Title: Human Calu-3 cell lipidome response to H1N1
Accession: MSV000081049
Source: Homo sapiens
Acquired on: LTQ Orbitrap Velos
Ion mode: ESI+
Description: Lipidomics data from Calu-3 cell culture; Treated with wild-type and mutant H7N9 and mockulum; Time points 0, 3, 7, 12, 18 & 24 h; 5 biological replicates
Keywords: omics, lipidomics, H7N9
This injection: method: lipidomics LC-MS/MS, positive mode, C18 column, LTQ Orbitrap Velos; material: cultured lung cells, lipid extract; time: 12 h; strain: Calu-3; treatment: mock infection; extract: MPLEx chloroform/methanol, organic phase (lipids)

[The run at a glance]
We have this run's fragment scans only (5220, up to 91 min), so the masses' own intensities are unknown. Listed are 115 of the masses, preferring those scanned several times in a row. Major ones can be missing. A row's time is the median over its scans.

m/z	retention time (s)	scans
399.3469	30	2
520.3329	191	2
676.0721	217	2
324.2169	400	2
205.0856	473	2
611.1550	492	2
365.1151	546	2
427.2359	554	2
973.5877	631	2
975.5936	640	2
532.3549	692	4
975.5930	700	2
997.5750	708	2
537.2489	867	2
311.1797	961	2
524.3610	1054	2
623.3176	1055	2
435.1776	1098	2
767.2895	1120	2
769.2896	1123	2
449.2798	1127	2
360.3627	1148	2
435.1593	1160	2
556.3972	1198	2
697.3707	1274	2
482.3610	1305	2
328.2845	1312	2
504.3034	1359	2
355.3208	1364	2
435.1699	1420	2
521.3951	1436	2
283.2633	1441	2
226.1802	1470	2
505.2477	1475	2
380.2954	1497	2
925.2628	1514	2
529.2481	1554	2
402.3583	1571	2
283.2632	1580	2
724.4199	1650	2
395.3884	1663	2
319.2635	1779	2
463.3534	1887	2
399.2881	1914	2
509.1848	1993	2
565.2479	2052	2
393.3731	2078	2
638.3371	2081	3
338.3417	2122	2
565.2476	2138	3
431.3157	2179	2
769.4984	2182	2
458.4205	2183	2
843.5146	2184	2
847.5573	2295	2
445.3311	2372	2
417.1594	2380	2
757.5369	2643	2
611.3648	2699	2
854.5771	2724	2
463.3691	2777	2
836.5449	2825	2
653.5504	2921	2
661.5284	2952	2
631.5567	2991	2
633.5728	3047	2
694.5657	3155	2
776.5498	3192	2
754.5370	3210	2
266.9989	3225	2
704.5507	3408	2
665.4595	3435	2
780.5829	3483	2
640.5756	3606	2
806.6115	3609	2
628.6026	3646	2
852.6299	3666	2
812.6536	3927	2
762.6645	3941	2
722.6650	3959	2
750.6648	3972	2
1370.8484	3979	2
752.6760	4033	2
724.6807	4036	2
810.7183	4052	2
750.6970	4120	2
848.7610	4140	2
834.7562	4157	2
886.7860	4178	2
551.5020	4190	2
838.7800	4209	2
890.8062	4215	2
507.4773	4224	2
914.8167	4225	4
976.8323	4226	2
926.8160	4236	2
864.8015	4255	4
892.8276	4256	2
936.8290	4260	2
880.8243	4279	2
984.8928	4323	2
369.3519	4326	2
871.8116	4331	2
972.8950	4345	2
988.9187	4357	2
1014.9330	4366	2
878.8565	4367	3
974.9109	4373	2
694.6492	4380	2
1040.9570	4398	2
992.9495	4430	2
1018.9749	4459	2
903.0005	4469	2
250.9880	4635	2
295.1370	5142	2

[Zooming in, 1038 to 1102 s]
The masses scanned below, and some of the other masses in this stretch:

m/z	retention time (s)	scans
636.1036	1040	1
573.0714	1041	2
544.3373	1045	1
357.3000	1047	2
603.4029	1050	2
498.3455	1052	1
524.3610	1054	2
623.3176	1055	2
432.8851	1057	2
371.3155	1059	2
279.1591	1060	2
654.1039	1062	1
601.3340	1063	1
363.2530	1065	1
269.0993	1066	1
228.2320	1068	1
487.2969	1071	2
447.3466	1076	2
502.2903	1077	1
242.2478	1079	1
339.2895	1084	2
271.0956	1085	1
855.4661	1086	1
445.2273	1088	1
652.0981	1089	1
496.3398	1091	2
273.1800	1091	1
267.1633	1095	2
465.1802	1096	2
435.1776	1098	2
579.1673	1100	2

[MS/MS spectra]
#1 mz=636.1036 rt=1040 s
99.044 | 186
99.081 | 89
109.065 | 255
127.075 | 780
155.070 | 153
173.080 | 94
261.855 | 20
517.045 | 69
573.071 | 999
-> Ranked ion formulas (unconfirmed): C23H26NO20+, score 0.71. Assuming C23H26NO20+: assigned product ions: 573.071 C22H21O18+, 517.045 C19H17O17+, 173.080 C8H13O4+, 155.070 C8H11O3+, 127.075 C7H11O2+, 109.065 C7H9O+, 99.081 C6H11O+, 99.044 C5H7O2+. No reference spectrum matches.

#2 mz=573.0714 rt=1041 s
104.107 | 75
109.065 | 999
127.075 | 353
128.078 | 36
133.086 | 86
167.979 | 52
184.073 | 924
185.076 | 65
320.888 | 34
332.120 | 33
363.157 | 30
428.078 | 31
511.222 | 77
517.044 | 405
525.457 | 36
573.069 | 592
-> Small ions: 133.086 C6H13O3+, 109.065 C7H9O+, 104.107 C5H14NO+. Formula: undetermined. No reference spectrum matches.

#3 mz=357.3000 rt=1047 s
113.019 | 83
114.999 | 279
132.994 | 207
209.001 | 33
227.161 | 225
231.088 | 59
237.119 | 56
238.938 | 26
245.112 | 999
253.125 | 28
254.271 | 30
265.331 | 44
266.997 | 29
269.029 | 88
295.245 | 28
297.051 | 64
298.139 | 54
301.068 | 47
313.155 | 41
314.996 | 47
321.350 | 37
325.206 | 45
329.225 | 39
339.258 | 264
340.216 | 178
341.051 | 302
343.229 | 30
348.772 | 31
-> Ion formula C21H41O4+; adduct and structure open. This scan alone may not settle the call. Much of the strong signal is not assigned to this ion.

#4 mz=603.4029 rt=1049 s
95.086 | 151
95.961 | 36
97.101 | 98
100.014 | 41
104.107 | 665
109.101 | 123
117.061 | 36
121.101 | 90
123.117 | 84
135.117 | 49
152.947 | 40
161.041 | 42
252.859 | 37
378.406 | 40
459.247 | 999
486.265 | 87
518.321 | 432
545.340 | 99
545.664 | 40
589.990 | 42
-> Small ions: 123.117 C9H15+, 121.101 C9H13+, 109.101 C8H13+, 104.107 C5H14NO+, 97.101 C7H13+, 95.086 C7H11+. Often a marker: 104.107 (choline); isomers are possible. Formula: undetermined. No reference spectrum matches.

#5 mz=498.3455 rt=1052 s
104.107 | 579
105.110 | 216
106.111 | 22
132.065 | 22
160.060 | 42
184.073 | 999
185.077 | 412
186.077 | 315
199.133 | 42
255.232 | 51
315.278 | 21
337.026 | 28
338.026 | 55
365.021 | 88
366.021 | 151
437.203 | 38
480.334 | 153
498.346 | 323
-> Precursor loses H2O to 480.334. Small ions: 104.107 C5H14NO+. Often a marker: 104.107 (choline); isomers are possible. Formula: undetermined. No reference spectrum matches.

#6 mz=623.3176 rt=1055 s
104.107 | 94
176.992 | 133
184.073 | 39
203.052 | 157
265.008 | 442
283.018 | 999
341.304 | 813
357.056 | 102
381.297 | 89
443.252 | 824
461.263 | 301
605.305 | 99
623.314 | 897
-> Tentatively the lipid LPI 18:0 (C27H53O12P, [M+Na]+).
Fragment ions: m/z 176.992 C3H7NaO5P+; m/z 203.052 C6H12NaO6+; m/z 265.008 C6H11NaO8P+; m/z 283.018 C6H13NaO9P+; m/z 341.304 C21H41O3+; m/z 357.056 C9H19NaO11P+; m/z 381.297 C21H42NaO4+; m/z 443.252 C21H41NaO6P+; m/z 461.263 C21H43NaO7P+; m/z 605.305 C27H51NaO11P+; m/z 623.314 precursor

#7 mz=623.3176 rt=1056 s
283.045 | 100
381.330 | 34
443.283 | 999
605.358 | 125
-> Ion formula C27H53NaO12P+; adduct and structure open. This scan alone may not settle the call.

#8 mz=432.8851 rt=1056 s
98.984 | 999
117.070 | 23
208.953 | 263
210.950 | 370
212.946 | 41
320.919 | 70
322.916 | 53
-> Likely inorganic or metal-containing ion.

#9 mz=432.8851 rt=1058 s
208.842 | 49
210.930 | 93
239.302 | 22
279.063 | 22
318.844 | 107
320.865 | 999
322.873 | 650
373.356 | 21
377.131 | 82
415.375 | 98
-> Likely inorganic or metal-containing ion. This scan alone may not settle the call.

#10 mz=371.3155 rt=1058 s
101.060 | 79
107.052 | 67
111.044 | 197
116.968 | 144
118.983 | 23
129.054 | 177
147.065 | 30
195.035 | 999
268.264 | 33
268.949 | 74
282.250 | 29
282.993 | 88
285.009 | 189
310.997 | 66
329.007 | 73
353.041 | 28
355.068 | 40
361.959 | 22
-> Best ion formula, uncertain: C22H43O4+.

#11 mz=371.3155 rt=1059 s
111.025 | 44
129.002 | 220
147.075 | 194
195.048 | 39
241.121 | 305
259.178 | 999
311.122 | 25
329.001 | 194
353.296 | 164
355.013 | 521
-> Ion formula C22H43O4+; adduct and structure open. This scan alone may not settle the call. Much of the strong signal is not assigned to this ion.

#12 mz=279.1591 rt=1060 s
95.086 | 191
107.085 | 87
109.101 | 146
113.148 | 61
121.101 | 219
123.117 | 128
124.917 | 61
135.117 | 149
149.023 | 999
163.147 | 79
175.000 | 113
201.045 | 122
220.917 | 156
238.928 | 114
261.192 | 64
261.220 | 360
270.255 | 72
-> Likely formula C16H22O4 ([M+H]+, ion C16H23O4+).
Fragment ions: m/z 95.086 C7H11+; m/z 107.085 C8H11+; m/z 109.101 C8H13+; m/z 121.101 C9H13+; m/z 123.117 C9H15+; m/z 135.117 C10H15+; m/z 149.023 C8H5O3+; m/z 163.147 C12H19+

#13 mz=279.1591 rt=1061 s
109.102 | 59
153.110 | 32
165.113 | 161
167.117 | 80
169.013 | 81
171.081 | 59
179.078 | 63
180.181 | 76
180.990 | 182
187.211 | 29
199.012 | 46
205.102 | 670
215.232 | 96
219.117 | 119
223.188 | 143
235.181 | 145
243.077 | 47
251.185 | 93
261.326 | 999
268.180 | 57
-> Ion formula C16H23O4+; adduct and structure open. This scan alone may not settle the call.

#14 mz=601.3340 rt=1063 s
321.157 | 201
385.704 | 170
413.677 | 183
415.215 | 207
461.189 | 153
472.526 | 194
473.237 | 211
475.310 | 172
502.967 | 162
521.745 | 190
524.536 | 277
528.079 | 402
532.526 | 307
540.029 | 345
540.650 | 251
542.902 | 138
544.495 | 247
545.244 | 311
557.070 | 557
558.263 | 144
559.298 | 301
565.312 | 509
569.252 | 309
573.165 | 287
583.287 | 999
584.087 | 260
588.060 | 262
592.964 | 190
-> Best ion formula, uncertain: C27H54O12P+. Another ion of the same compound would help confirm this.

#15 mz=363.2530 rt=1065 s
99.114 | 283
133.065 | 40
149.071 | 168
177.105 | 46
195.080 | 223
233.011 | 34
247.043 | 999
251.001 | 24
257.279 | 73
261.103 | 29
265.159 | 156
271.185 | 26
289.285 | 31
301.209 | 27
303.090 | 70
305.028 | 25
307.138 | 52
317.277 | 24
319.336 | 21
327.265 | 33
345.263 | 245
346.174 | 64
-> Best ion formula, uncertain: C22H35O4+. Much of the strong signal is not assigned to this ion.

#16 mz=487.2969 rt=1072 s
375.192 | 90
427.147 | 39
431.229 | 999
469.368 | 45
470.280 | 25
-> Ion formula C29H44O4P+; adduct and structure open. This scan alone may not settle the call. Much of the strong signal is not assigned to this ion.

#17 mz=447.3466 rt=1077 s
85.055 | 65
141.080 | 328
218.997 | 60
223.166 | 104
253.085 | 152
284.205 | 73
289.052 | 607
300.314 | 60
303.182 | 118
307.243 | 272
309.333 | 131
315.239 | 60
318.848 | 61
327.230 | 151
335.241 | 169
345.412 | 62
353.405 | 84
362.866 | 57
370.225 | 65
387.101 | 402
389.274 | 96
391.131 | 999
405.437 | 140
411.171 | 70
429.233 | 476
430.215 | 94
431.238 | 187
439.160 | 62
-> Best ion formula, uncertain: C28H47O4+. Much of the strong signal is not assigned to this ion.

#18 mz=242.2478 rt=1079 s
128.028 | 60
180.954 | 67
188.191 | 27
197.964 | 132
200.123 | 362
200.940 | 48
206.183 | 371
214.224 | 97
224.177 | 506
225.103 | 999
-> Best ion formula, uncertain: C15H32NO+. This scan alone may not settle the call.

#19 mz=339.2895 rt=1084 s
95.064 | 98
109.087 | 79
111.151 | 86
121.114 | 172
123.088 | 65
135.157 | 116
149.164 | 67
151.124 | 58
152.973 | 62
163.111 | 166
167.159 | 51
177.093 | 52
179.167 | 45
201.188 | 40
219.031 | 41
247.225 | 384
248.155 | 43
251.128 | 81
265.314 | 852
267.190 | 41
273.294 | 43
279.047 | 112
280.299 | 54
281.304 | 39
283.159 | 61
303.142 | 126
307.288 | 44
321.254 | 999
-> Ion formula C21H39O3+; adduct and structure open. This scan alone may not settle the call.

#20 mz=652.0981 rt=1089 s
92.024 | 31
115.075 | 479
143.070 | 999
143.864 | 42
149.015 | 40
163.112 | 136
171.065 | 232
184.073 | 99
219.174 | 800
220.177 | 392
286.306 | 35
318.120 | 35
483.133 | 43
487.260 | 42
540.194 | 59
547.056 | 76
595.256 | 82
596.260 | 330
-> Small ions: 163.112 C11H15O+, 143.070 C7H11O3+, 115.075 C6H11O2+. Formula: undetermined. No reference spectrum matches.

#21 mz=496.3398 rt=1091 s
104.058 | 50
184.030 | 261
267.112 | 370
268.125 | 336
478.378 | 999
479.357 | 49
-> Ion formula C24H51NO7P+; adduct and structure open. This scan alone may not settle the call. Much of the strong signal is not assigned to this ion.

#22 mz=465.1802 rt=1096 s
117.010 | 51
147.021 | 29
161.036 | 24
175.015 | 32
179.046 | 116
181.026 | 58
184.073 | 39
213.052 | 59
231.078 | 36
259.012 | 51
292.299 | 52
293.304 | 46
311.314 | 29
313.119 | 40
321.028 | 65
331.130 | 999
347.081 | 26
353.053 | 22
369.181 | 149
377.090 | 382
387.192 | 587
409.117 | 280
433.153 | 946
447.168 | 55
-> Precursor loses CH4O to 433.153, C4H8 to 409.117. Ranked ion formulas (unconfirmed): C20H35O8P2+, score 0.52. Top candidate: [M+H]+ of C20H34O8P2. Assuming C20H35O8P2+: assigned ions: 447.168 C20H33O7P2+, 433.153 C19H31O7P2+, 409.117 C16H27O8P2+, 377.090 C15H23O7P2+, 369.181 C19H30O5P+, 321.028 C11H15O7P2+, 259.012 C6H13O7P2+, 181.026 C5H10O5P+, 179.046 C6H12O4P+. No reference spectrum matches.

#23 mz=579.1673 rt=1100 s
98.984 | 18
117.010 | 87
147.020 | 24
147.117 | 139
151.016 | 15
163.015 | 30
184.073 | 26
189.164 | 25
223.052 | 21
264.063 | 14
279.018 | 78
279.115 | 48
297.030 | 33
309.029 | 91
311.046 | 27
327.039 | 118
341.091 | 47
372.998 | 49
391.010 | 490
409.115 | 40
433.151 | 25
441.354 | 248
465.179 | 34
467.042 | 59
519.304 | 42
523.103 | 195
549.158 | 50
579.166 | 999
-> Precursor loses C4H8 to 523.103. Small ions: 147.117 C11H15+. Formula: undetermined. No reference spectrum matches.

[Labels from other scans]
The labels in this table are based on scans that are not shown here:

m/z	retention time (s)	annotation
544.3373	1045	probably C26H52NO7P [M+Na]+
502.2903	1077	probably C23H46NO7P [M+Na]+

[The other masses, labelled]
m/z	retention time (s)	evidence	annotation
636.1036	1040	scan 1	unknown
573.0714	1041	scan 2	unknown
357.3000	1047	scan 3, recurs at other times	probably C21H41O4+ (the spectrum may be mixed) (perhaps background, or a peak's tail)
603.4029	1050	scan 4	unknown
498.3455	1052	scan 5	unknown
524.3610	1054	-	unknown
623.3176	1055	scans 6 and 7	tentatively LPI 18:0, C27H53O12P [M+Na]+
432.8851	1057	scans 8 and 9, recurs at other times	probably an inorganic or metal-containing ion (perhaps background, or a peak's tail)
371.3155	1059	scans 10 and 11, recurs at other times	tentatively C22H43O4+ (perhaps background, or a peak's tail)
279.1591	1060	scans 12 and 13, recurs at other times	probably C16H22O4 [M+H]+ (perhaps background, or a peak's tail)
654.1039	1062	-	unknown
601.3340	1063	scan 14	tentatively C27H54O12P+
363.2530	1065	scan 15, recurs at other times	tentatively C22H35O4+ (the spectrum may be mixed) (perhaps background, or a peak's tail)
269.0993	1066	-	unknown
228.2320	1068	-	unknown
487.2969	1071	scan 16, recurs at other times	probably C29H44O4P+ (the spectrum may be mixed) (perhaps background, or a peak's tail)
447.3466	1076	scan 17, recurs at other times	tentatively C28H47O4+ (the spectrum may be mixed) (perhaps background, or a peak's tail)
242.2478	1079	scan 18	tentatively C15H32NO+
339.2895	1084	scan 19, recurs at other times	probably C21H39O3+ (perhaps background, or a peak's tail)
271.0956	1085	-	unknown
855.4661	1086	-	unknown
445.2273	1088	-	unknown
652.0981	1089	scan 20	unknown
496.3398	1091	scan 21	probably C24H51NO7P+ (the spectrum may be mixed)
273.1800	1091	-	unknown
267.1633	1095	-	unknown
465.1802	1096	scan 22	unknown
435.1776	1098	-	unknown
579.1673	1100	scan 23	unknown